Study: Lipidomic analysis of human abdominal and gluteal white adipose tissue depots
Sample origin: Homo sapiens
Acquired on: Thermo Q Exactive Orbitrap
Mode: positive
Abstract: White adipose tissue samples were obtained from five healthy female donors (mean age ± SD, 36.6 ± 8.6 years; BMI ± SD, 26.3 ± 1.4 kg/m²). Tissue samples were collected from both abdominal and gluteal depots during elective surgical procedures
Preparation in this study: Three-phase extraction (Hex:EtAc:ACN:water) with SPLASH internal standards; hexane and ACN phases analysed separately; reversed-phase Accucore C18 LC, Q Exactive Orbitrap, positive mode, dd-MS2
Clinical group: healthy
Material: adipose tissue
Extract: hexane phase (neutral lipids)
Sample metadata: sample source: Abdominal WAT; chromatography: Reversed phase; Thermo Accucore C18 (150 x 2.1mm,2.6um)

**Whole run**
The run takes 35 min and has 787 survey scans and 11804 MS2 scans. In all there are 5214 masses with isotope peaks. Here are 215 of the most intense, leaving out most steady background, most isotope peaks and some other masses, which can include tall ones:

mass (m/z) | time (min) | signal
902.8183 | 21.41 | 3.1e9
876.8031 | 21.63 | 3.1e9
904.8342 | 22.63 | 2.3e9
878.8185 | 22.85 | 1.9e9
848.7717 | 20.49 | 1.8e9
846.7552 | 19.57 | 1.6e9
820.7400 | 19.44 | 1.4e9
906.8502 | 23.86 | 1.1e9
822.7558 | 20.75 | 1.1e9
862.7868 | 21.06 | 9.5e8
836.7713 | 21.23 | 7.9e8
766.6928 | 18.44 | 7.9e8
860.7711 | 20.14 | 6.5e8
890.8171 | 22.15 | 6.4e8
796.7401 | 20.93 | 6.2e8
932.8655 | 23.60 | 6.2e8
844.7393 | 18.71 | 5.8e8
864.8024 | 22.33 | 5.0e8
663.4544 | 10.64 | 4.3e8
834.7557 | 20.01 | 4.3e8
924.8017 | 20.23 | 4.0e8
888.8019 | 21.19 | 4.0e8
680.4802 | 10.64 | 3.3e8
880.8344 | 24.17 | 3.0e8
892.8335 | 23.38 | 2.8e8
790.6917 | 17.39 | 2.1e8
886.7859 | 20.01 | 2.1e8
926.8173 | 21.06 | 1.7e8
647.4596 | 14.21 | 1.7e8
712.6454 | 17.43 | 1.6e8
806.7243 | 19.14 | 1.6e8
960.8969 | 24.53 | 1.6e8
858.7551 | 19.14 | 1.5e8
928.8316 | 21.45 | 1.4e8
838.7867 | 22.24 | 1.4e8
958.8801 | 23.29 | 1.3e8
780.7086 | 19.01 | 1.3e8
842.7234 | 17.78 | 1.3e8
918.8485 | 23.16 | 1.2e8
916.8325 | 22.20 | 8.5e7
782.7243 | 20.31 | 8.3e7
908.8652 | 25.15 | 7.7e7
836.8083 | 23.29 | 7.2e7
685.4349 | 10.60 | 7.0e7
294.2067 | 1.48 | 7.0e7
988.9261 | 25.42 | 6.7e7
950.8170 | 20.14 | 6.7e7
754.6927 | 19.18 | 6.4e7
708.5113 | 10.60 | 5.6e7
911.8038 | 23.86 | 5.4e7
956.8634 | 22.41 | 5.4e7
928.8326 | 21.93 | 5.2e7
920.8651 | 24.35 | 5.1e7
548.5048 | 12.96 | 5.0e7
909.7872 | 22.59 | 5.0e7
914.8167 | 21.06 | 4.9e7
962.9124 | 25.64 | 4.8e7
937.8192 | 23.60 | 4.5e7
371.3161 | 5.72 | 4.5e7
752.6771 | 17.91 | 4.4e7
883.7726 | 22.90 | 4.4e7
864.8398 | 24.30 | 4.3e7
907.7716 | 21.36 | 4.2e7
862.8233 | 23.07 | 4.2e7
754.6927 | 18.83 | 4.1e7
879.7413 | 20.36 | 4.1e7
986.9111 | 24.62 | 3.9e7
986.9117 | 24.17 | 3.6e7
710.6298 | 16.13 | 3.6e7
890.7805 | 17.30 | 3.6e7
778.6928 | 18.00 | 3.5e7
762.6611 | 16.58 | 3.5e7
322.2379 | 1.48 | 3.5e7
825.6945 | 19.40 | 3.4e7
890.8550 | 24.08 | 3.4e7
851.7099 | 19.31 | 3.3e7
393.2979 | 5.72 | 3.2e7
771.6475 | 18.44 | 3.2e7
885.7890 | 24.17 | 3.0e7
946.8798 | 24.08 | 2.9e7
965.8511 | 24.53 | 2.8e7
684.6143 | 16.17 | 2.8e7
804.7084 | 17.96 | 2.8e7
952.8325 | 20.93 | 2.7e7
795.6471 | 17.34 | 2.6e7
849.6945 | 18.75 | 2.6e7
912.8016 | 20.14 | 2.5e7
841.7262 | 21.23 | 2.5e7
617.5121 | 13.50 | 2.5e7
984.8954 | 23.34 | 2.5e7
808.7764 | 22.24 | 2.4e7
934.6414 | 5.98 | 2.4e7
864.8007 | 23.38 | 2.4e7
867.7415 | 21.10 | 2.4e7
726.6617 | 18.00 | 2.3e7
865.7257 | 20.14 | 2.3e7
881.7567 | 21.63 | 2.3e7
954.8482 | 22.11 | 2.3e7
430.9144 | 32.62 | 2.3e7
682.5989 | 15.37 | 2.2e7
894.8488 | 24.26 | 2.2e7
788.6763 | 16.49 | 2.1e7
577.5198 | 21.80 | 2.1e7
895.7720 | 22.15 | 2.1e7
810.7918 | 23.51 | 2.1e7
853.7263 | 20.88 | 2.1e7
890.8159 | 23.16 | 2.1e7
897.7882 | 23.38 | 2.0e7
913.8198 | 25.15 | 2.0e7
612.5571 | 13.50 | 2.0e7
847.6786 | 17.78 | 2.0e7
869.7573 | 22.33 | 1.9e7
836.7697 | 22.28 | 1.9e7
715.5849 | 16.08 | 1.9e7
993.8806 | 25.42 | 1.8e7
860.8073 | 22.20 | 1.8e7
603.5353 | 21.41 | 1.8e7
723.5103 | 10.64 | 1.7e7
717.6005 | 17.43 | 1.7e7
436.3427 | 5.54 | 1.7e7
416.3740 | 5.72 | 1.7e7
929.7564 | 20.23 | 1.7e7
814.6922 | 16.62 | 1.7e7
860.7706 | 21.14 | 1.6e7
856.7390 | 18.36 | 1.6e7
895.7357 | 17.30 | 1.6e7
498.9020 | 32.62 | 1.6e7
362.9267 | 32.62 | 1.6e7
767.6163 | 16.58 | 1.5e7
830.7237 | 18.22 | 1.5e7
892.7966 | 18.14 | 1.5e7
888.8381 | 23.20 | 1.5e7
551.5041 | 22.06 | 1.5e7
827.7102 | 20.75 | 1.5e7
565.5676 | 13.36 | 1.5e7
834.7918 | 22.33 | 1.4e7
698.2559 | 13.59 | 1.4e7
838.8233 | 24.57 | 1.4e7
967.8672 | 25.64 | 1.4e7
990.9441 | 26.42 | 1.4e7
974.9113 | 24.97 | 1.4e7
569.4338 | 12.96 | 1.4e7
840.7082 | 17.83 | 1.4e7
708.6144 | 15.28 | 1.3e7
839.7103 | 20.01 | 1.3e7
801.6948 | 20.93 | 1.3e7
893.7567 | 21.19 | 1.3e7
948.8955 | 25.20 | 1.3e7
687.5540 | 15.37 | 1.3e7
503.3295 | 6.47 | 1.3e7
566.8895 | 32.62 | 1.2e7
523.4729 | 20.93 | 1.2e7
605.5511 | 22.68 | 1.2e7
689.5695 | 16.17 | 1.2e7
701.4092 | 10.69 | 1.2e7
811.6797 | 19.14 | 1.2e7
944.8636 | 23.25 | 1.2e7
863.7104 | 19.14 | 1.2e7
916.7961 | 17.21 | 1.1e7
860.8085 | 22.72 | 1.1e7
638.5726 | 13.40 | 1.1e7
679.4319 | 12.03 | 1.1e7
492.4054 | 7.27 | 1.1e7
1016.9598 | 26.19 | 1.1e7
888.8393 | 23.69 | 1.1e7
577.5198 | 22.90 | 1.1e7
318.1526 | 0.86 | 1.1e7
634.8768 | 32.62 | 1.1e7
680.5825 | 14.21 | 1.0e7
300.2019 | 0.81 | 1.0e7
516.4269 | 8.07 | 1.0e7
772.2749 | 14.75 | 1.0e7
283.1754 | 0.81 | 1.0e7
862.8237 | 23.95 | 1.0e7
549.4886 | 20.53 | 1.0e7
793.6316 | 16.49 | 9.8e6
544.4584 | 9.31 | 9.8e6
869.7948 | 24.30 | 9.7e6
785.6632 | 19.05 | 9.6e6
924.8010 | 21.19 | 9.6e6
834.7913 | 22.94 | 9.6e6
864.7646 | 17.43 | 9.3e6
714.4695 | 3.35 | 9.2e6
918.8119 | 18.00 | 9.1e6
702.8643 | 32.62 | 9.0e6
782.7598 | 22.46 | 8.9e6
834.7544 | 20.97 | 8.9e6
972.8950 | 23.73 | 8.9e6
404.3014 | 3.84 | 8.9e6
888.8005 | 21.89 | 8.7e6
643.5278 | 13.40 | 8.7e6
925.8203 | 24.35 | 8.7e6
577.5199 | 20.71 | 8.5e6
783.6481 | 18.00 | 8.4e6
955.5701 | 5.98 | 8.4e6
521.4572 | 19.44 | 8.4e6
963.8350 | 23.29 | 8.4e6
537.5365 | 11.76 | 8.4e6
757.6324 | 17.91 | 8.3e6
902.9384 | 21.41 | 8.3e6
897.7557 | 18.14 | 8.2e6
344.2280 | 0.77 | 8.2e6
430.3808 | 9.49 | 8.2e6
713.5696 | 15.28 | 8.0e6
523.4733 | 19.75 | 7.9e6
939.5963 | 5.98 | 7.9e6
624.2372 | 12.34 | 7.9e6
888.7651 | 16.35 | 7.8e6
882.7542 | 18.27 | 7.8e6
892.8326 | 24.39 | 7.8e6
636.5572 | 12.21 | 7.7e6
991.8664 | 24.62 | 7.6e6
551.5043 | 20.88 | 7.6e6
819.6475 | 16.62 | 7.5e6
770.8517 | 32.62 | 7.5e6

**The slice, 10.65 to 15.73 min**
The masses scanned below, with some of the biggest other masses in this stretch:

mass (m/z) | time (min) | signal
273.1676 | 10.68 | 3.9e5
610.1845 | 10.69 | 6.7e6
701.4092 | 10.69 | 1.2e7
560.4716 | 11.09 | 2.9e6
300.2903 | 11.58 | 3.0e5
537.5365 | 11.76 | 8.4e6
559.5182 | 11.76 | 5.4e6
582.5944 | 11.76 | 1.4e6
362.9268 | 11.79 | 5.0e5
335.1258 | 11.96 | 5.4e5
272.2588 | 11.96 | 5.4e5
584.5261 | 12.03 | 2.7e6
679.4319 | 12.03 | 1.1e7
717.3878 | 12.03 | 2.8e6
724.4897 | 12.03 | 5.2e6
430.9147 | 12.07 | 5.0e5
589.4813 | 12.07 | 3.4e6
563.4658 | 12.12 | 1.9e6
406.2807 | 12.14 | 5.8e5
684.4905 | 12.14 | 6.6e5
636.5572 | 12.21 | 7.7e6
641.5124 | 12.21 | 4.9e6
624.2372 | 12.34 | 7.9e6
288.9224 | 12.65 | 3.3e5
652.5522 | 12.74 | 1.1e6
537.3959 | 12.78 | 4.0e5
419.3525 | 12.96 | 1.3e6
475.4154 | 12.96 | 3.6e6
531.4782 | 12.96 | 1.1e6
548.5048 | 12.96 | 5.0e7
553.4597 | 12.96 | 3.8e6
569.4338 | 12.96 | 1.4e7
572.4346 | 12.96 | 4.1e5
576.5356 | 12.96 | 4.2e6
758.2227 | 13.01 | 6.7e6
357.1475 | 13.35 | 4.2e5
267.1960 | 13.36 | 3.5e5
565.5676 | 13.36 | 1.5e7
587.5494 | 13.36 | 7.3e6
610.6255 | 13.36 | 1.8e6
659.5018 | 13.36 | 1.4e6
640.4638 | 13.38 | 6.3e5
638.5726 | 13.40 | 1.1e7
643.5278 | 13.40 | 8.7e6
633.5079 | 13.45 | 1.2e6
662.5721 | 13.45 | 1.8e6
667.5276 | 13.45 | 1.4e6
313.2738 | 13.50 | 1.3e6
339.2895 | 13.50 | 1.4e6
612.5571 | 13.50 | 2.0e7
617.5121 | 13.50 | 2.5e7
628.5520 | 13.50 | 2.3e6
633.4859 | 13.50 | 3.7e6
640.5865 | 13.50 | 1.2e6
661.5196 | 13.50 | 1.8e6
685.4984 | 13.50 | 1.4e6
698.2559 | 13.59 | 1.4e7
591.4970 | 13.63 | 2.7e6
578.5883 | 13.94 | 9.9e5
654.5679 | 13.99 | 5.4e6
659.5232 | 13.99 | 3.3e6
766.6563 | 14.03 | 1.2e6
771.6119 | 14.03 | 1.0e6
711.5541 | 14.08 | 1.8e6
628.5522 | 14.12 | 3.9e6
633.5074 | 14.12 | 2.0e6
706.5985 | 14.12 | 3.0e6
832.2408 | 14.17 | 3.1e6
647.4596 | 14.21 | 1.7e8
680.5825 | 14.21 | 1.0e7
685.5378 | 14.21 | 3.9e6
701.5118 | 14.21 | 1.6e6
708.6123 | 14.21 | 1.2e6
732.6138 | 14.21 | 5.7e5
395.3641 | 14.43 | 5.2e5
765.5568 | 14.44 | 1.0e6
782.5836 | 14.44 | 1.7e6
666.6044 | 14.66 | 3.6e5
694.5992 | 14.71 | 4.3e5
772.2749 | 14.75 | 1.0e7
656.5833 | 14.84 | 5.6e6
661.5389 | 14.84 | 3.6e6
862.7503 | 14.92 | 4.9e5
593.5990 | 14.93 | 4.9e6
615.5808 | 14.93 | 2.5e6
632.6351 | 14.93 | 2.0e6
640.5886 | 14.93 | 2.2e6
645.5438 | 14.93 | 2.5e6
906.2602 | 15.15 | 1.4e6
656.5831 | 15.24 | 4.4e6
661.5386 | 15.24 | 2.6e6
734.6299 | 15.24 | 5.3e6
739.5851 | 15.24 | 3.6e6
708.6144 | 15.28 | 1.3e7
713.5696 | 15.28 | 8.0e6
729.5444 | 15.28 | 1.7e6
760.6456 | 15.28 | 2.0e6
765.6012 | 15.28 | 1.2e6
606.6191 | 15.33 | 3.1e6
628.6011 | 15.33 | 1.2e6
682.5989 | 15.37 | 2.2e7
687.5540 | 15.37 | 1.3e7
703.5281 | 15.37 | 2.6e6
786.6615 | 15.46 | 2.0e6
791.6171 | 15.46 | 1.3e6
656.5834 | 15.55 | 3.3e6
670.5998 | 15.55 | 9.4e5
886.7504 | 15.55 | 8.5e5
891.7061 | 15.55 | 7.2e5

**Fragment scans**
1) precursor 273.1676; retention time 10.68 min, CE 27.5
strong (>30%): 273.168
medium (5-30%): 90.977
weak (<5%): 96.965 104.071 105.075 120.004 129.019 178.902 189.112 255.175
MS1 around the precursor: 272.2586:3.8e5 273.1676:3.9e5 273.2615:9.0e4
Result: Composition C12H26NaO5+; not identified further. Another ion of the same compound would help confirm this.

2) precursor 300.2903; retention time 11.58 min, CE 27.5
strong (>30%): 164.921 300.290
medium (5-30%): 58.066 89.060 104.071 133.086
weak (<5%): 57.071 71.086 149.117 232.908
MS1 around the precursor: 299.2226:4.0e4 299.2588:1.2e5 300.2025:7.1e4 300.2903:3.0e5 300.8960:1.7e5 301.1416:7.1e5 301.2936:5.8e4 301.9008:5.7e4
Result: Composition C18H38NO2+; not identified further.

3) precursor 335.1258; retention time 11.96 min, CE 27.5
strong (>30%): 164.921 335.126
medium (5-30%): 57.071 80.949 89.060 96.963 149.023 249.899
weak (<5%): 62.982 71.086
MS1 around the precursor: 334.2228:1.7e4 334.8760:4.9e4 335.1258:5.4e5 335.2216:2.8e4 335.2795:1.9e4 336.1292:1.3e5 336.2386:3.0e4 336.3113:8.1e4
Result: Composition C19H20NaO4+; not identified further. Another ion of the same compound would help confirm this.

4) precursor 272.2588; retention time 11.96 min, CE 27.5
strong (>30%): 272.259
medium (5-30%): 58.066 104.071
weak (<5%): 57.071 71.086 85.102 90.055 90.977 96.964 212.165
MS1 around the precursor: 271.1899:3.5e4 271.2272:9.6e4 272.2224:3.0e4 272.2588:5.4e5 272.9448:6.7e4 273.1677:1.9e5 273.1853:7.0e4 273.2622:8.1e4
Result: [M+H]+ of C16H33NO2; a weak lead is 2-(Dodecyldimethylammonio)acetate, CCCCCCCCCCCC[N+](C)(C)CC(=O)[O-] or something close to it. Estimated probability 0.70. Class: Carboxylic acids and derivatives.
Peaks:
- 272.259 C16H34NO2+ (precursor)
- 104.071 C4H10NO2+
- 90.055 C3H8NO2+
- 85.102 C6H13+
- 71.086 C5H11+
- 58.066 C3H8N+
- 57.071 C4H9+

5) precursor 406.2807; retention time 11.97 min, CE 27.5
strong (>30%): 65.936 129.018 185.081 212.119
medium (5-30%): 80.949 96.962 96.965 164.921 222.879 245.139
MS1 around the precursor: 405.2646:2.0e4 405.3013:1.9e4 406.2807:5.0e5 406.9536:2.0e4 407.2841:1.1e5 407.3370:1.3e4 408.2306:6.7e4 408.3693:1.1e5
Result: Composition C20H40NO7+; not identified further. A better scan would help confirm this.

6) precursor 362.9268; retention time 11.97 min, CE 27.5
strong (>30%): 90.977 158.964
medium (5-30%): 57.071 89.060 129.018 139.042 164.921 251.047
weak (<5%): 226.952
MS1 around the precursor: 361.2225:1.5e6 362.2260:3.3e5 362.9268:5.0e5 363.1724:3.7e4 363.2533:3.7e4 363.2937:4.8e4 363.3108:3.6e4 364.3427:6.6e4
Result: Reads as salt cluster ion. Estimated probability 0.94.

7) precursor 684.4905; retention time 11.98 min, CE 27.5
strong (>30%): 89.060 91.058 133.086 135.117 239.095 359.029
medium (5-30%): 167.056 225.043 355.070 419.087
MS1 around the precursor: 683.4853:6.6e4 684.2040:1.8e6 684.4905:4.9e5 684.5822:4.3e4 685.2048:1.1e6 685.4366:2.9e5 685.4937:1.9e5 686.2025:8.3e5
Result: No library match. No confident formula. Small ions: 133.086 C6H13O3+, 89.060 C4H9O2+. The spectrum may be mixed.

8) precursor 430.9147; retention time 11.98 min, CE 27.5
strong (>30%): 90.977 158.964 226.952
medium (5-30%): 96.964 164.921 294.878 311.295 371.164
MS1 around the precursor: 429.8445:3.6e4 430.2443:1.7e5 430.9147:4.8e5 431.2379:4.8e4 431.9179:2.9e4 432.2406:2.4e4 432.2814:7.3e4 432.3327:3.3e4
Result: Reads as salt cluster ion. Estimated probability 0.84.

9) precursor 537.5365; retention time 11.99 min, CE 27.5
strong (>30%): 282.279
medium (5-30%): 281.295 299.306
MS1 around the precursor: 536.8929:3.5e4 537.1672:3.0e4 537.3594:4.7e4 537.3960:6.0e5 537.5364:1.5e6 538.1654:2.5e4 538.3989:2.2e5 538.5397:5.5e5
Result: [M+H]+ of C34H68N2O2; probably N-[2-(hexadecanoylamino)ethyl]hexadecanamide, CCCCCCCCCCCCCCCC(=O)NCCNC(=O)CCCCCCCCCCCCCCC or a near isomer. Estimated probability 0.73. Class: Fatty Acyls.
Peaks:
- 299.306 C18H39N2O+
- 282.279 C18H36NO+
- 281.295 C18H37N2+

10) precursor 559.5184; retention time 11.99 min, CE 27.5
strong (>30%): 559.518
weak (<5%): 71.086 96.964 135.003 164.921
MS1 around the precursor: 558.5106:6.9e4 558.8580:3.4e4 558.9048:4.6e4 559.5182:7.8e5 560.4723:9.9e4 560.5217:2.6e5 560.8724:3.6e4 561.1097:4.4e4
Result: Comes out with scan 9, and the two masses fit one molecule, C34H68N2O2, as [M+H]+ there and [M+Na]+ here. Without that clue: Reads as inorganic or metal-containing ion. A better scan would help confirm this. Estimated probability 0.78.

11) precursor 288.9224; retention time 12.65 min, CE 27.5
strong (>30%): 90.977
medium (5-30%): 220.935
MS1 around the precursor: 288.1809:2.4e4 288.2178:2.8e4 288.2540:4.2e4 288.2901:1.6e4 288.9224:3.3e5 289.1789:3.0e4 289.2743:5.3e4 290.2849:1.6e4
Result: Reads as inorganic or metal-containing ion. Estimated probability 0.80.

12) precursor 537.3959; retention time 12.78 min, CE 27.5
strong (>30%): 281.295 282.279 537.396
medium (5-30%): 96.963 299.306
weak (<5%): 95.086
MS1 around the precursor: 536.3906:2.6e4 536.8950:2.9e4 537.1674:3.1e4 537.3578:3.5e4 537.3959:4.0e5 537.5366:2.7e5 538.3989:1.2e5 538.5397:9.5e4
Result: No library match. Formula candidates: C26H58N4O3PS+ 0.31.

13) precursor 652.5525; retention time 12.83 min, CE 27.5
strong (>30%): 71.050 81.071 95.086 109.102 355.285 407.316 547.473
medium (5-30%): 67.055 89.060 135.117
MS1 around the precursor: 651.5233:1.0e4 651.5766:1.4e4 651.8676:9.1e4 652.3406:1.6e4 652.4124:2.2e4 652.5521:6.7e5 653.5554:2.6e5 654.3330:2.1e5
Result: Tentative composition C39H74NO6+.
Peaks:
- 547.473 C35H63O4+
- 407.316 C25H43O4+
- 355.285 C21H39O4+
- 109.102 C8H13+
- 95.086 C7H11+
- 81.071 C6H9+
- 71.050 C4H7O+
- 67.055 C5H7+

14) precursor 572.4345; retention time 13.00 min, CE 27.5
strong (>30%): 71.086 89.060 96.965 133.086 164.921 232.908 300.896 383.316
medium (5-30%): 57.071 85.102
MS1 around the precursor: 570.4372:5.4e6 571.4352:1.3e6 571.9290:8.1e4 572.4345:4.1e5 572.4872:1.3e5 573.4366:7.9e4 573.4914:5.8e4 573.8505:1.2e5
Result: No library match. No confident formula. Small ions: 89.060 C4H9O2+, 85.102 C6H13+, 71.086 C5H11+, 57.071 C4H9+.

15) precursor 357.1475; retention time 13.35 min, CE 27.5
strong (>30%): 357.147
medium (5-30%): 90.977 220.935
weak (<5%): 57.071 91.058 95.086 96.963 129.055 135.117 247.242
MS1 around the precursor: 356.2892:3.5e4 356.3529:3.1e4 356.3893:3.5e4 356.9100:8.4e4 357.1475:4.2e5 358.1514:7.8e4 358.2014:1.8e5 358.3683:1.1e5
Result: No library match. No confident formula. Small ions: 129.055 C6H9O3+, 95.086 C7H11+.

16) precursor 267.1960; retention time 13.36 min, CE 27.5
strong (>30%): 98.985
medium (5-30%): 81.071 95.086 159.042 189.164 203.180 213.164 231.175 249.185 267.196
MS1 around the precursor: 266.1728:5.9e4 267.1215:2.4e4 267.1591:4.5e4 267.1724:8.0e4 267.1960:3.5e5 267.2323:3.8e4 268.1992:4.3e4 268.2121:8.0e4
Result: Composition C16H27O3+; not identified further. Estimated probability 0.96.
Peaks:
- 267.196 C16H27O3+ (precursor)
- 249.185 C16H25O2+ loss of H2O
- 231.175 C16H23O+ loss of 2 H2O
- 213.164 C16H21+ loss of 3 H2O
- 203.180 C15H23+ loss of CH2O2 + H2O
- 189.164 C14H21+ loss of C2H6O3
- 95.086 C7H11+
- 81.071 C6H9+

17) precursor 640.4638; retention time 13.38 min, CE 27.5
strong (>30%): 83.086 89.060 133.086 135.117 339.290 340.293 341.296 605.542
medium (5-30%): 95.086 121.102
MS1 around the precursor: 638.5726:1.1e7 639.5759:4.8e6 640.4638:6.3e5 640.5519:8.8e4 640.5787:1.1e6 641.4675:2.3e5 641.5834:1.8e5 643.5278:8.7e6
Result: Tentative composition C32H66NO11+. The call may need more than this one scan. Estimated probability 0.79. The spectrum may be mixed.
Peaks:
- 339.290 C21H39O3+
- 133.086 C6H13O3+
- 95.086 C7H11+
- 89.060 C4H9O2+
- 83.086 C6H11+

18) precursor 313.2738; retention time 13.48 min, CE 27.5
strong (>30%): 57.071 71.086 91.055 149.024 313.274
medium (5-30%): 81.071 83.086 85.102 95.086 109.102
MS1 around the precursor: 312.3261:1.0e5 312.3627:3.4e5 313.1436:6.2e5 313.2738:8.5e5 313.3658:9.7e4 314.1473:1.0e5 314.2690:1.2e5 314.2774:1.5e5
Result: Tentatively the lipid MG 16:0 (C19H38O4, [M+H-H2O]+). Estimated probability 0.55. The spectrum may be mixed.
Peaks:
- 313.274 C19H37O3+ (precursor)
- 109.102 C8H13+
- 95.086 C7H11+
- 91.055 C7H7+
- 85.102 C6H13+
- 83.086 C6H11+
- 81.071 C6H9+
- 71.086 C5H11+
- 57.071 C4H9+

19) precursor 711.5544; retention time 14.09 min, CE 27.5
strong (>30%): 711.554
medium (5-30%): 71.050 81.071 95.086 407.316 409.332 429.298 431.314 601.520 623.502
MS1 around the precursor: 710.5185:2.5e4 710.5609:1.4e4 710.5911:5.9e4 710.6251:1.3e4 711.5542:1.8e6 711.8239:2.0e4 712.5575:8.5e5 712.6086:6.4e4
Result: Tentative composition C43H76NaO6+.
Peaks:
- 711.554 C43H76NaO6+ (precursor)
- 623.502 C39H68NaO4+ loss of C4H8O2
- 431.314 C25H44NaO4+
- 429.298 C25H42NaO4+
- 95.086 C7H11+
- 81.071 C6H9+
- 71.050 C4H7O+

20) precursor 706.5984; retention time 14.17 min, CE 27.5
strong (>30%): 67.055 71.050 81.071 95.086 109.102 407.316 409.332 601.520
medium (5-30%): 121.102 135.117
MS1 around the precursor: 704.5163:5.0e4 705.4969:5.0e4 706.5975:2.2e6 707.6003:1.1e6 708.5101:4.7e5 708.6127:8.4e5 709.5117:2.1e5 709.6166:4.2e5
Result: [M+NH4]+ of TG 40:3, C43H76O6 (rule-based lipid annotation). Only the total of carbons and double bonds is known.
Peaks:
- 601.520 C39H69O4+
- 409.332 C25H45O4+
- 407.316 C25H43O4+
- 109.102 C8H13+
- 95.086 C7H11+
- 81.071 C6H9+
- 71.050 C4H7O+
- 67.055 C5H7+

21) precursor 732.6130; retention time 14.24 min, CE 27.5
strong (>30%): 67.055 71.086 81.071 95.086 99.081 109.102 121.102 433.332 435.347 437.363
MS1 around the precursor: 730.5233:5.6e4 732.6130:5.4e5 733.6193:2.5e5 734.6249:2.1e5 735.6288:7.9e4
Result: triacylglycerol; TG 42:4; C45H78O6; [M+NH4]+. Sum composition; the individual chains are not resolved.
Peaks:
- 437.363 C27H49O4+
- 109.102 C8H13+
- 99.081 C6H11O+
- 95.086 C7H11+
- 81.071 C6H9+
- 71.086 C5H11+
- 67.055 C5H7+

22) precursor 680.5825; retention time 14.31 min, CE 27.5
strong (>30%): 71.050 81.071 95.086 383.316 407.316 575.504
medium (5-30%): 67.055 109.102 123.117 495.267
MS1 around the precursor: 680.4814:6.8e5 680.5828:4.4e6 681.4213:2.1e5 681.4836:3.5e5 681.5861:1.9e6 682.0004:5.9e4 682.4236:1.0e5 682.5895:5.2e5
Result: Tentative composition C41H78NO6+.
Peaks:
- 575.504 C37H67O4+
- 407.316 C25H43O4+
- 383.316 C23H43O4+
- 109.102 C8H13+
- 95.086 C7H11+
- 81.071 C6H9+
- 71.050 C4H7O+
- 67.055 C5H7+

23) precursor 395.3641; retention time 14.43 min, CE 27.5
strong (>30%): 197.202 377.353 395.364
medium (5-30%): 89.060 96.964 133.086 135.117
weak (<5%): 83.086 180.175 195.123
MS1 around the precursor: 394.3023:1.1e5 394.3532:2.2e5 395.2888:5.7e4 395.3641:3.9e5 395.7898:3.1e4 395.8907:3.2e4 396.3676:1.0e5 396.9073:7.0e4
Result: Tentative composition C24H47N2O2+. Estimated probability 0.78.
Peaks:
- 395.364 C24H47N2O2+ (precursor)
- 377.353 C24H45N2O+ loss of H2O
- 197.202 C12H25N2+
- 180.175 C12H22N+
- 83.086 C6H11+

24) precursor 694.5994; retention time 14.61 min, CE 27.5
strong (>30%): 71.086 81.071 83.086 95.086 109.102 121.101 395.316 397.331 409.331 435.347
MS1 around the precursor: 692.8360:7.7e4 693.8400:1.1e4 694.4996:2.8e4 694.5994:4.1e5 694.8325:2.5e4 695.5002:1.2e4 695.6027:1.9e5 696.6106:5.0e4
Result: Level 3: TG 39:2 | C42H76O6 | [M+NH4]+. Sum composition; the individual chains are not resolved.
Peaks:
- 109.102 C8H13+
- 95.086 C7H11+
- 83.086 C6H11+
- 81.071 C6H9+
- 71.086 C5H11+

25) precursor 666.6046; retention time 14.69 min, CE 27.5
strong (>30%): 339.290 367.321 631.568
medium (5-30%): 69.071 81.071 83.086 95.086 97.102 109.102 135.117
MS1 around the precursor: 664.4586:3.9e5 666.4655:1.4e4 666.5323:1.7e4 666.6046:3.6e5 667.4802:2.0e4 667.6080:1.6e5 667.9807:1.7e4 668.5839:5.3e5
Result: diacylglycerol; DG 18:1_20:1; C41H76O5; [M+NH4]+. Double-bond positions are not determined.
Peaks:
- 631.568 C41H75O4+ loss of H2O + NH3
- 367.321 C23H43O3+
- 339.290 C21H39O3+
- 109.102 C8H13+
- 97.102 C7H13+
- 95.086 C7H11+
- 83.086 C6H11+
- 81.071 C6H9+
- 69.071 C5H9+

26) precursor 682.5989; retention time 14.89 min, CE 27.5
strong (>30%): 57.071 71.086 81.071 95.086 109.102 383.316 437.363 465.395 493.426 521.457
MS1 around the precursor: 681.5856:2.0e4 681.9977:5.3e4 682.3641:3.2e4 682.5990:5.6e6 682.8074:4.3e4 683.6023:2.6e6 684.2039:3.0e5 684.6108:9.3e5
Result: Level 3: TG 38:1 | C41H76O6 | [M+NH4]+.
Peaks:
- 521.457 C33H61O4+
- 493.426 C31H57O4+
- 465.395 C29H53O4+
- 437.363 C27H49O4+
- 383.316 C23H43O4+
- 109.102 C8H13+
- 95.086 C7H11+
- 81.071 C6H9+
- 71.086 C5H11+
- 57.071 C4H9+

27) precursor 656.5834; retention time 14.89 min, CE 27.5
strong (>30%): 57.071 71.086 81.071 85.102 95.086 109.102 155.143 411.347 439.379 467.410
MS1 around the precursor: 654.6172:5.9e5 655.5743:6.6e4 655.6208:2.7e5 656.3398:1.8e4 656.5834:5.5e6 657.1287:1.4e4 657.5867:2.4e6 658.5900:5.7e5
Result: Lipid: TG 36:0 (C39H74O6, [M+NH4]+). Only the total of carbons and double bonds is known.
Peaks:
- 467.410 C29H55O4+
- 439.379 C27H51O4+
- 411.347 C25H47O4+
- 155.143 C10H19O+
- 109.102 C8H13+
- 95.086 C7H11+
- 85.102 C6H13+
- 81.071 C6H9+
- 71.086 C5H11+
- 57.071 C4H9+

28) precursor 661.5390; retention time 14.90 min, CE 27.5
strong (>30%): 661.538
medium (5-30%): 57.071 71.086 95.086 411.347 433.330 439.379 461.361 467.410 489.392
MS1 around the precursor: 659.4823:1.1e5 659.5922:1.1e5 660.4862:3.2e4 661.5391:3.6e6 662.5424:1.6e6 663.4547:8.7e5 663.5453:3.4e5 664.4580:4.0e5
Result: Comes out with scan 27, and the two masses fit one molecule, C39H74O6, as [M+NH4]+ there and [M+Na]+ here. The ion is then C39H74NaO6+.
Peaks:
- 661.538 C39H74NaO6+ (precursor)
- 489.392 C29H54NaO4+
- 461.361 C27H50NaO4+
- 433.330 C25H46NaO4+
- 95.086 C7H11+
- 71.086 C5H11+
- 57.071 C4H9+

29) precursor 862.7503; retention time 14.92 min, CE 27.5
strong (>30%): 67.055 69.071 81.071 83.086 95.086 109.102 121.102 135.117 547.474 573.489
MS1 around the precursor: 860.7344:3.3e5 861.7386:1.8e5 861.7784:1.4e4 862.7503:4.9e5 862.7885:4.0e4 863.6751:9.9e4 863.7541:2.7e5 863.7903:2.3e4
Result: Composition C53H100NO7+; not identified further. Estimated probability 0.93. Class: Glycerolipids.
Peaks:
- 573.489 C37H65O4+
- 547.474 C35H63O4+
- 109.102 C8H13+
- 95.086 C7H11+
- 83.086 C6H11+
- 81.071 C6H9+
- 69.071 C5H9+
- 67.055 C5H7+

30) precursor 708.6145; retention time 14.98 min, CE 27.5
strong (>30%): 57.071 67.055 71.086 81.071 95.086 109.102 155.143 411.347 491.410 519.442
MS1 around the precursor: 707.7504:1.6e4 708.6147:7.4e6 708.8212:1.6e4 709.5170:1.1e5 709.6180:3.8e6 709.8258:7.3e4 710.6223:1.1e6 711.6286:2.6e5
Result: Lipid: TG 40:2 (C43H78O6, [M+NH4]+).
Peaks:
- 519.442 C33H59O4+
- 491.410 C31H55O4+
- 411.347 C25H47O4+
- 155.143 C10H19O+
- 109.102 C8H13+
- 95.086 C7H11+
- 81.071 C6H9+
- 71.086 C5H11+
- 67.055 C5H7+
- 57.071 C4H9+

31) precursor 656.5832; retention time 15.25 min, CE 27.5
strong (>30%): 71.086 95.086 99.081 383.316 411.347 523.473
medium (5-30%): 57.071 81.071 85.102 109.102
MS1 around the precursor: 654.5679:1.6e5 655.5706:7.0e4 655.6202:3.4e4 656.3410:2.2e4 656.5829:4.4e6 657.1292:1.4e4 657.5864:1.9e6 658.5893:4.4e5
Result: Lipid: TG 36:0 (C39H74O6, [M+NH4]+). Sum composition; the individual chains are not resolved.
Peaks:
- 523.473 C33H63O4+
- 411.347 C25H47O4+
- 383.316 C23H43O4+
- 109.102 C8H13+
- 99.081 C6H11O+
- 95.086 C7H11+
- 85.102 C6H13+
- 81.071 C6H9+
- 71.086 C5H11+
- 57.071 C4H9+

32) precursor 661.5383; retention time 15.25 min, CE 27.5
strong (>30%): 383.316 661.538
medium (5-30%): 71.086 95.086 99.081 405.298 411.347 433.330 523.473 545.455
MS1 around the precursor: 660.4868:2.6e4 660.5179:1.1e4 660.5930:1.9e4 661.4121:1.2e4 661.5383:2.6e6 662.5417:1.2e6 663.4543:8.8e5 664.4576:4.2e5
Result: Elutes with scan 31, and together they fit one molecule, C39H74O6, as [M+NH4]+ there and [M+Na]+ here. So this ion is probably C39H74NaO6+.
Peaks:
- 661.538 C39H74NaO6+ (precursor)
- 545.455 C33H62NaO4+
- 433.330 C25H46NaO4+
- 411.347 C23H48NaO4+
- 405.298 C23H42NaO4+
- 383.316 C21H44NaO4+
- 99.081 C6H11O+
- 95.086 C7H11+
- 71.086 C5H11+

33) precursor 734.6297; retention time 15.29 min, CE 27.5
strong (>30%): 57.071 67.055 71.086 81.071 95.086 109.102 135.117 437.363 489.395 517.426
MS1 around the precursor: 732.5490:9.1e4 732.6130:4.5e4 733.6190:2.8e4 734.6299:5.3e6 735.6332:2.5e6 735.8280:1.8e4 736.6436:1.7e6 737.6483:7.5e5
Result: Lipid: TG 42:3 (C45H80O6, [M+NH4]+). Only the total of carbons and double bonds is known.
Peaks:
- 517.426 C33H57O4+
- 489.395 C31H53O4+
- 437.363 C27H49O4+
- 109.102 C8H13+
- 95.086 C7H11+
- 81.071 C6H9+
- 71.086 C5H11+
- 67.055 C5H7+
- 57.071 C4H9+

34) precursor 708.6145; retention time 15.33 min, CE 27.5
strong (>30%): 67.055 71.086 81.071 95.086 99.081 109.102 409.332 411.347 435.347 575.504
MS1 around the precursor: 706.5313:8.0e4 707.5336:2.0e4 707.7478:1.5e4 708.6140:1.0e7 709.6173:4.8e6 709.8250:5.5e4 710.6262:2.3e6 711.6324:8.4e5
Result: Lipid: TG 40:2 (C43H78O6, [M+NH4]+). Sum composition; the individual chains are not resolved.
Peaks:
- 575.504 C37H67O4+
- 435.347 C27H47O4+
- 411.347 C25H47O4+
- 409.332 C25H45O4+
- 109.102 C8H13+
- 99.081 C6H11O+
- 95.086 C7H11+
- 81.071 C6H9+
- 71.086 C5H11+
- 67.055 C5H7+

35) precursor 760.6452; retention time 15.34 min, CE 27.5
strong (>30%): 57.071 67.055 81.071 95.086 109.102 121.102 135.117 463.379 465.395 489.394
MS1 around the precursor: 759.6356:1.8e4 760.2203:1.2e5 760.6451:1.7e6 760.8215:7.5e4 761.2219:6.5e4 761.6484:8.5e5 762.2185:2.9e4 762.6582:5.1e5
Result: Lipid: TG 44:4 (C47H82O6, [M+NH4]+).
Peaks:
- 489.394 C31H53O4+
- 465.395 C29H53O4+
- 463.379 C29H51O4+
- 109.102 C8H13+
- 95.086 C7H11+
- 81.071 C6H9+
- 67.055 C5H7+
- 57.071 C4H9+

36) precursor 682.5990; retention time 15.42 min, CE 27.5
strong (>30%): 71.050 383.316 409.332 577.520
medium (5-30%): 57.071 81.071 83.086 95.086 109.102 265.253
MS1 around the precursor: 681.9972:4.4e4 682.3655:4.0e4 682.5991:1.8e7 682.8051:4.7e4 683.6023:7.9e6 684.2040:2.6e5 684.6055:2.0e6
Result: C41H80NO6+; most likely C41H76O6 as [M+NH4]+. No structure assigned. Estimated probability 0.99. Class: Glycerolipids.
Peaks:
- 577.520 C37H69O4+
- 409.332 C25H45O4+
- 383.316 C23H43O4+
- 265.253 C18H33O+
- 109.102 C8H13+
- 95.086 C7H11+
- 83.086 C6H11+
- 81.071 C6H9+
- 71.050 C4H7O+
- 57.071 C4H9+

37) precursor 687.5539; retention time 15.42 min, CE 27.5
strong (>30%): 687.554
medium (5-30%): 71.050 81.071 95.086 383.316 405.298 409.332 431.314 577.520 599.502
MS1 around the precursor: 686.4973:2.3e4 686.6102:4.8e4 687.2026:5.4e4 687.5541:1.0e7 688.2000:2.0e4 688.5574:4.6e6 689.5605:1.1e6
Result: This mass peaks at the same time as that of scan 26, and together they fit one molecule, C41H76O6, as [M+NH4]+ there and [M+Na]+ here. So this ion is probably C41H76NaO6+.
Peaks:
- 687.554 C41H76NaO6+ (precursor)
- 599.502 C37H68NaO4+ loss of C4H8O2
- 431.314 C25H44NaO4+
- 405.298 C23H42NaO4+
- 95.086 C7H11+
- 81.071 C6H9+
- 71.050 C4H7O+

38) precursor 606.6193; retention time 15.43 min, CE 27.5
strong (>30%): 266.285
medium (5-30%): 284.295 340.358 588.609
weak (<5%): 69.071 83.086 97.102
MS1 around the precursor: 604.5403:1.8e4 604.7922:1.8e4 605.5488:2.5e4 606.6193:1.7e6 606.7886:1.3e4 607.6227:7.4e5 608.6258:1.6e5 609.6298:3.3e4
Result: Composition C40H80NO2+; not identified further. Estimated probability 1.00. Class: Sphingolipids.
Peaks:
- 588.609 C40H78NO+ loss of H2O
- 340.358 C22H46NO+
- 284.295 C18H38NO+
- 266.285 C18H36N+
- 97.102 C7H13+
- 83.086 C6H11+
- 69.071 C5H9+

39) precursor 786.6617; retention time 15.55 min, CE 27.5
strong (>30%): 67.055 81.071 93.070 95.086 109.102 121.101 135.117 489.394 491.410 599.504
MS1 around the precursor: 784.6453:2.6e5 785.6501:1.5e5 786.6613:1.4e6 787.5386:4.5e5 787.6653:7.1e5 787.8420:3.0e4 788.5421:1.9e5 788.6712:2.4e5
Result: [M+NH4]+ of TG 46:5, C49H84O6 (rule-based lipid annotation). Only the total of carbons and double bonds is known.
Peaks:
- 599.504 C39H67O4+
- 491.410 C31H55O4+
- 109.102 C8H13+
- 95.086 C7H11+
- 93.070 C7H9+
- 81.071 C6H9+
- 67.055 C5H7+

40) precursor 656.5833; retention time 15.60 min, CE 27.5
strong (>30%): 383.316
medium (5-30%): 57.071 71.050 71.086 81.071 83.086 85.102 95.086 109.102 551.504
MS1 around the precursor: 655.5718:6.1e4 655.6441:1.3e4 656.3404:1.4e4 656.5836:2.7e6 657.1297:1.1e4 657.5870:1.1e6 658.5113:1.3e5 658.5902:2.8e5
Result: C39H78NO6+; most likely C39H74O6 as [M+NH4]+. No structure assigned. Estimated probability 1.00. Class: Glycerolipids.
Peaks:
- 551.504 C35H67O4+
- 383.316 C23H43O4+
- 109.102 C8H13+
- 95.086 C7H11+
- 85.102 C6H13+
- 83.086 C6H11+
- 81.071 C6H9+
- 71.086 C5H11+
- 71.050 C4H7O+
- 57.071 C4H9+

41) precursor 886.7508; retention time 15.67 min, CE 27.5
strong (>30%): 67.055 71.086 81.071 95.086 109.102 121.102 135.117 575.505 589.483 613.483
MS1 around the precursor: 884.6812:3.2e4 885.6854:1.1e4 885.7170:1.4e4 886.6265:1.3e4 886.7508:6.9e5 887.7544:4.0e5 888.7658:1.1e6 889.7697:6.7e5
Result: Tentative composition C55H100NO7+.
Peaks:
- 589.483 C37H65O5+
- 575.505 C37H67O4+
- 109.102 C8H13+
- 95.086 C7H11+
- 81.071 C6H9+
- 71.086 C5H11+
- 67.055 C5H7+

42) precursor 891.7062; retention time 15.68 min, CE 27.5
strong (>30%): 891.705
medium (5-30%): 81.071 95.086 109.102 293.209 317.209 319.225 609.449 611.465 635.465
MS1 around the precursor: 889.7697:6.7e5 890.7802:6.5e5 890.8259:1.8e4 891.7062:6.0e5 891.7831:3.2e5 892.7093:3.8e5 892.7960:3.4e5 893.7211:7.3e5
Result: Tentative composition C55H96NaO7+. Estimated probability 0.90. Class: Glycerolipids. A better scan would help confirm this.
Peaks:
- 891.705 C55H96NaO7+ (precursor)
- 319.225 C18H32NaO3+
- 293.209 C16H30NaO3+
- 109.102 C8H13+
- 95.086 C7H11+
- 81.071 C6H9+

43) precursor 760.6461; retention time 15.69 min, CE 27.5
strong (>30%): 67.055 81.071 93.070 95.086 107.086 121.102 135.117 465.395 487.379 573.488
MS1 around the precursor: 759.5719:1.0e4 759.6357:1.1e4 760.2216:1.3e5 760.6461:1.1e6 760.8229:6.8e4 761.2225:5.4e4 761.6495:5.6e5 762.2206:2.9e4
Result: Lipid: TG 44:4 (C47H82O6, [M+NH4]+).
Peaks:
- 573.488 C37H65O4+
- 487.379 C31H51O4+
- 465.395 C29H53O4+
- 107.086 C8H11+
- 95.086 C7H11+
- 93.070 C7H9+
- 81.071 C6H9+
- 67.055 C5H7+

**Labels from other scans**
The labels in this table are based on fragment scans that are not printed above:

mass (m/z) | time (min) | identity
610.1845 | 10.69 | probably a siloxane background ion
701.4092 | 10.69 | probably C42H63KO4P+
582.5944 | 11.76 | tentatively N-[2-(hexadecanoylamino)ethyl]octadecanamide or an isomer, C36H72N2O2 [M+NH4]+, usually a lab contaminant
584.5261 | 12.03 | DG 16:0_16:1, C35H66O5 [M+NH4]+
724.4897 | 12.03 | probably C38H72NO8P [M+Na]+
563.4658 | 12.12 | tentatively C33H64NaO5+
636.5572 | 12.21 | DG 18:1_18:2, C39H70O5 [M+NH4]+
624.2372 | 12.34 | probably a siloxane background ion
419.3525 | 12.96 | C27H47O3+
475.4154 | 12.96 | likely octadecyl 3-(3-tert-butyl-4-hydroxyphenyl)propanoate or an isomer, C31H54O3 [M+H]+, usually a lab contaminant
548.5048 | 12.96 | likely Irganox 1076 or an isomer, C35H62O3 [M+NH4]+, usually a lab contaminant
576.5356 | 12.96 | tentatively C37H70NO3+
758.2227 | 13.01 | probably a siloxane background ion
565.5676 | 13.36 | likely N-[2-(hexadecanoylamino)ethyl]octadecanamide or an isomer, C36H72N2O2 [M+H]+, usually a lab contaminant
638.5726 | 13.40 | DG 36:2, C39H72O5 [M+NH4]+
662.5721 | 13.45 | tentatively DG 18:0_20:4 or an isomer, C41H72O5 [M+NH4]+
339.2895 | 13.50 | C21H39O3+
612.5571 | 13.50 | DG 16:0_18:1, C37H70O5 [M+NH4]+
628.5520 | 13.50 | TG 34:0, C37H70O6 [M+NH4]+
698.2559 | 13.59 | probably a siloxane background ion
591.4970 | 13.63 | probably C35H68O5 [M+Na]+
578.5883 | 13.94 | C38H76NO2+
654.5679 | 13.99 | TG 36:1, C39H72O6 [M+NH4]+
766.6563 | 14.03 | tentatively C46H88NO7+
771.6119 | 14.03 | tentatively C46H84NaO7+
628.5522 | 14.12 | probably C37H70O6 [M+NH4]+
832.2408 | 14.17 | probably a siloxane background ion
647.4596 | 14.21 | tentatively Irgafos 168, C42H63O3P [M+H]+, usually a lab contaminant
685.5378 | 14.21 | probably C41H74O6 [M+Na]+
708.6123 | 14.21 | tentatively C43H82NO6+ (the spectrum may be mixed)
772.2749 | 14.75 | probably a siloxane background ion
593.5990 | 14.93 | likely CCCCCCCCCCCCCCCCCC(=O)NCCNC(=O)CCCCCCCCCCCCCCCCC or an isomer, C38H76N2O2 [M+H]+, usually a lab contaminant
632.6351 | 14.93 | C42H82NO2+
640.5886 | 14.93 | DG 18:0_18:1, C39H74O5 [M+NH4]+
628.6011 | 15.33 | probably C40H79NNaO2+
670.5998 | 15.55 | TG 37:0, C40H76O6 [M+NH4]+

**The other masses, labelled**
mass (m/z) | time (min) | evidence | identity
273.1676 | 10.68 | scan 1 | probably C12H26NaO5+
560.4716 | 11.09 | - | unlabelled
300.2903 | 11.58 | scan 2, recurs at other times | probably C18H38NO2+ (perhaps background, or a peak's tail)
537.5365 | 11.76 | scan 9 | likely N-[2-(hexadecanoylamino)ethyl]hexadecanamide or an isomer, C34H68N2O2 [M+H]+, usually a lab contaminant
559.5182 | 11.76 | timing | probably [M+Na]+ of the molecule that gives 537.5365 (likely N-[2-(hexadecanoylamino)ethyl]hexadecanamide or an isomer), usually a lab contaminant
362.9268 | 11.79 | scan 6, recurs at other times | probably a salt cluster ion (perhaps background, or a peak's tail)
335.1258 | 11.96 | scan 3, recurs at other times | probably C19H20NaO4+ (perhaps background, or a peak's tail)
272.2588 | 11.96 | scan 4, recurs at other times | tentatively 2-(Dodecyldimethylammonio)acetate or an isomer, C16H33NO2 [M+H]+, usually a lab contaminant (perhaps background, or a peak's tail)
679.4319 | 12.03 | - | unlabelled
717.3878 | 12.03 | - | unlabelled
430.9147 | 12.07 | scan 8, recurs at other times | probably a salt cluster ion (perhaps background, or a peak's tail)
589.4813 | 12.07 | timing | probably [M+Na]+ of the molecule that gives 584.5261 (DG 16:0_16:1)
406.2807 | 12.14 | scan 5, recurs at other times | probably C20H40NO7+ (perhaps background, or a peak's tail)
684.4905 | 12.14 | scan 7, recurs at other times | unlabelled (perhaps background, or a peak's tail)
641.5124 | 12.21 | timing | probably [M+Na]+ of the molecule that gives 636.5572 (DG 18:1_18:2)
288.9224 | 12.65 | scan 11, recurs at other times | probably an inorganic or metal-containing ion (perhaps background, or a peak's tail)
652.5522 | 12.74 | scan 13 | tentatively C39H74NO6+
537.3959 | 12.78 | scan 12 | unlabelled
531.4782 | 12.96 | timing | probably [M+H]+ of the molecule that gives 548.5048 (likely Irganox 1076 or an isomer), usually a lab contaminant
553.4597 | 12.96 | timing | probably [M+Na]+ of the molecule that gives 548.5048 (likely Irganox 1076 or an isomer), usually a lab contaminant
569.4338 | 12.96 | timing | probably [M+K]+ of the molecule that gives 548.5048 (likely Irganox 1076 or an isomer), usually a lab contaminant
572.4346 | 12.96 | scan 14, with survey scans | probably an isotope peak of 569.4338
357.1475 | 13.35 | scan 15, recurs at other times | unlabelled (perhaps background, or a peak's tail)
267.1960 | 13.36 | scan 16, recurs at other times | C16H27O3+ (perhaps background, or a peak's tail)
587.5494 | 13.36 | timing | probably [M+Na]+ of the molecule that gives 565.5676 (likely N-[2-(hexadecanoylamino)ethyl]octadecanamide or an isomer), usually a lab contaminant
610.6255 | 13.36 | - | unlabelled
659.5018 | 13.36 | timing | probably [M+K]+ of the molecule that gives 638.5726 (DG 36:2)
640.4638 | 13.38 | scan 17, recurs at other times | tentatively C32H66NO11+ (the spectrum may be mixed) (perhaps background, or a peak's tail)
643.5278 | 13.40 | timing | probably [M+Na]+ of the molecule that gives 638.5726 (DG 36:2)
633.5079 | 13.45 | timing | probably [M+Na]+ of the molecule that gives 628.5520 (TG 34:0)
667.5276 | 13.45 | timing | probably [M+Na]+ of the molecule that gives 662.5721 (tentatively DG 18:0_20:4 or an isomer)
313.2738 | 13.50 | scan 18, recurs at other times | tentatively MG 16:0, C19H38O4 [M+H-H2O]+ (the spectrum may be mixed) (perhaps background, or a peak's tail)
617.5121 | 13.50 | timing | probably [M+Na]+ of the molecule that gives 612.5571 (DG 16:0_18:1)
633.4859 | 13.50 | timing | probably [M+K]+ of the molecule that gives 612.5571 (DG 16:0_18:1)
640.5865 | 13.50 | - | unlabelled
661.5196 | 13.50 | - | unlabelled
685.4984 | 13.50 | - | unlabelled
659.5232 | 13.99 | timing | probably [M+Na]+ of the molecule that gives 654.5679 (TG 36:1)
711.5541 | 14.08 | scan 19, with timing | probably [M+Na]+ of the molecule that gives 706.5985 (TG 40:3)
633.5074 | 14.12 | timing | probably [M+Na]+ of the molecule that gives 628.5522 (C37H70O6)
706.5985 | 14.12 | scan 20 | TG 40:3, C43H76O6 [M+NH4]+
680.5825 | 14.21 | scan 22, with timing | probably [M+NH4]+ of the molecule that gives 685.5378 (C41H74O6)
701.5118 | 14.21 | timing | probably [M+K]+ of the molecule that gives 685.5378 (C41H74O6)
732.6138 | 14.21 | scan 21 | TG 42:4, C45H78O6 [M+NH4]+
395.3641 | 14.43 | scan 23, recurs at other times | tentatively C24H47N2O2+ (perhaps background, or a peak's tail)
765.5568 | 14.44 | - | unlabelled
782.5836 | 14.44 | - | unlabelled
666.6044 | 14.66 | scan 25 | DG 18:1_20:1, C41H76O5 [M+NH4]+
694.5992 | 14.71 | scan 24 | TG 39:2, C42H76O6 [M+NH4]+
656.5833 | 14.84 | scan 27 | TG 36:0, C39H74O6 [M+NH4]+
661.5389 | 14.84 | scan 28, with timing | probably [M+Na]+ of the molecule that gives 656.5833 (TG 36:0)
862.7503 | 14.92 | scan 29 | C53H100NO7+
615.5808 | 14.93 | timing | probably [M+Na]+ of the molecule that gives 593.5990 (C38H76N2O2), usually a lab contaminant
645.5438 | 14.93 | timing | probably [M+Na]+ of the molecule that gives 640.5886 (DG 18:0_18:1)
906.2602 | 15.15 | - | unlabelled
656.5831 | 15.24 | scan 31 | TG 36:0, C39H74O6 [M+NH4]+
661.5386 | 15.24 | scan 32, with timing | probably [M+Na]+ of the molecule that gives 656.5831 (TG 36:0)
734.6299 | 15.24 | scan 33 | TG 42:3, C45H80O6 [M+NH4]+
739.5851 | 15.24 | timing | probably [M+Na]+ of the molecule that gives 734.6299 (TG 42:3)
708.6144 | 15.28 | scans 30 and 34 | TG 40:2, C43H78O6 [M+NH4]+
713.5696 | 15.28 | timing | probably [M+Na]+ of the molecule that gives 708.6144 (TG 40:2)
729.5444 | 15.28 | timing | probably [M+K]+ of the molecule that gives 708.6144 (TG 40:2)
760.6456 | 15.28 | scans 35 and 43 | TG 44:4, C47H82O6 [M+NH4]+
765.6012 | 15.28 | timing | probably [M+Na]+ of the molecule that gives 760.6456 (TG 44:4)
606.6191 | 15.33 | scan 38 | C40H80NO2+
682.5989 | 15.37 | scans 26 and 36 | TG 38:1, C41H76O6 [M+NH4]+
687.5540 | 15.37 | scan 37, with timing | probably [M+Na]+ of the molecule that gives 682.5989 (TG 38:1)
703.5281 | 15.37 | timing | probably [M+K]+ of the molecule that gives 682.5989 (TG 38:1)
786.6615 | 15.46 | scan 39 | TG 46:5, C49H84O6 [M+NH4]+
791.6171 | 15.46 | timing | probably [M+Na]+ of the molecule that gives 786.6615 (TG 46:5)
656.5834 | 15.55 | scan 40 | probably C39H74O6 [M+NH4]+
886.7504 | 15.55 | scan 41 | tentatively C55H100NO7+
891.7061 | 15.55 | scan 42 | tentatively C55H96NaO7+

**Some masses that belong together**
- At 11.76 min, 2 masses probably come from one molecule, likely N-[2-(hexadecanoylamino)ethyl]hexadecanamide or an isomer (C34H68N2O2), usually a lab contaminant: 537.5365 [M+H]+ and 559.5182 [M+Na]+.
- At 12.03 min, 2 masses probably come from one molecule, DG 16:0_16:1 (C35H66O5): 584.5261 [M+NH4]+ and 589.4813 [M+Na]+.
- At 12.21 min, 2 masses probably come from one molecule, DG 18:1_18:2 (C39H70O5): 636.5572 [M+NH4]+ and 641.5124 [M+Na]+.
- At 12.96 min, 4 masses probably come from one molecule, likely Irganox 1076 or an isomer (C35H62O3), usually a lab contaminant: 548.5048 [M+NH4]+, 531.4782 [M+H]+, 553.4597 [M+Na]+ and 569.4338 [M+K]+.
- At 13.36 min, 2 masses probably come from one molecule, likely N-[2-(hexadecanoylamino)ethyl]octadecanamide or an isomer (C36H72N2O2), usually a lab contaminant: 565.5676 [M+H]+ and 587.5494 [M+Na]+.
- At 13.40 min, 3 masses probably come from one molecule, DG 36:2 (C39H72O5): 638.5726 [M+NH4]+, 643.5278 [M+Na]+ and 659.5018 [M+K]+.
- At 13.45 min, 2 masses probably come from one molecule, tentatively DG 18:0_20:4 or an isomer (C41H72O5): 662.5721 [M+NH4]+ and 667.5276 [M+Na]+.
- At 13.50 min, 3 masses probably come from one molecule, DG 16:0_18:1 (C37H70O5): 612.5571 [M+NH4]+, 617.5121 [M+Na]+ and 633.4859 [M+K]+.
- At 13.50 min, 2 masses probably come from one molecule, TG 34:0 (C37H70O6): 628.5520 [M+NH4]+ and 633.5079 [M+Na]+.
- At 13.99 min, 2 masses probably come from one molecule, TG 36:1 (C39H72O6): 654.5679 [M+NH4]+ and 659.5232 [M+Na]+.
- At 14.12 min, 2 masses probably come from one molecule, TG 40:3 (C43H76O6): 706.5985 [M+NH4]+ and 711.5541 [M+Na]+.
- At 14.12 min, 2 masses probably come from one molecule, C37H70O6: 628.5522 [M+NH4]+ and 633.5074 [M+Na]+.
- At 14.21 min, 3 masses probably come from one molecule, C41H74O6: 685.5378 [M+Na]+, 680.5825 [M+NH4]+ and 701.5118 [M+K]+.
- At 14.84 min, 2 masses probably come from one molecule, TG 36:0 (C39H74O6): 656.5833 [M+NH4]+ and 661.5389 [M+Na]+.
- At 14.93 min, 2 masses probably come from one molecule, likely CCCCCCCCCCCCCCCCCC(=O)NCCNC(=O)CCCCCCCCCCCCCCCCC or an isomer (C38H76N2O2), usually a lab contaminant: 593.5990 [M+H]+ and 615.5808 [M+Na]+.
- At 14.93 min, 2 masses probably come from one molecule, DG 18:0_18:1 (C39H74O5): 640.5886 [M+NH4]+ and 645.5438 [M+Na]+.
- At 15.24 min, 2 masses probably come from one molecule, TG 42:3 (C45H80O6): 734.6299 [M+NH4]+ and 739.5851 [M+Na]+.
- At 15.24 min, 2 masses probably come from one molecule, TG 36:0 (C39H74O6): 656.5831 [M+NH4]+ and 661.5386 [M+Na]+.
- At 15.28 min, 3 masses probably come from one molecule, TG 40:2 (C43H78O6): 708.6144 [M+NH4]+, 713.5696 [M+Na]+ and 729.5444 [M+K]+.
- At 15.28 min, 2 masses probably come from one molecule, TG 44:4 (C47H82O6): 760.6456 [M+NH4]+ and 765.6012 [M+Na]+.
- At 15.37 min, 3 masses probably come from one molecule, TG 38:1 (C41H76O6): 682.5989 [M+NH4]+, 687.5540 [M+Na]+ and 703.5281 [M+K]+.
- At 15.46 min, 2 masses probably come from one molecule, TG 46:5 (C49H84O6): 786.6615 [M+NH4]+ and 791.6171 [M+Na]+.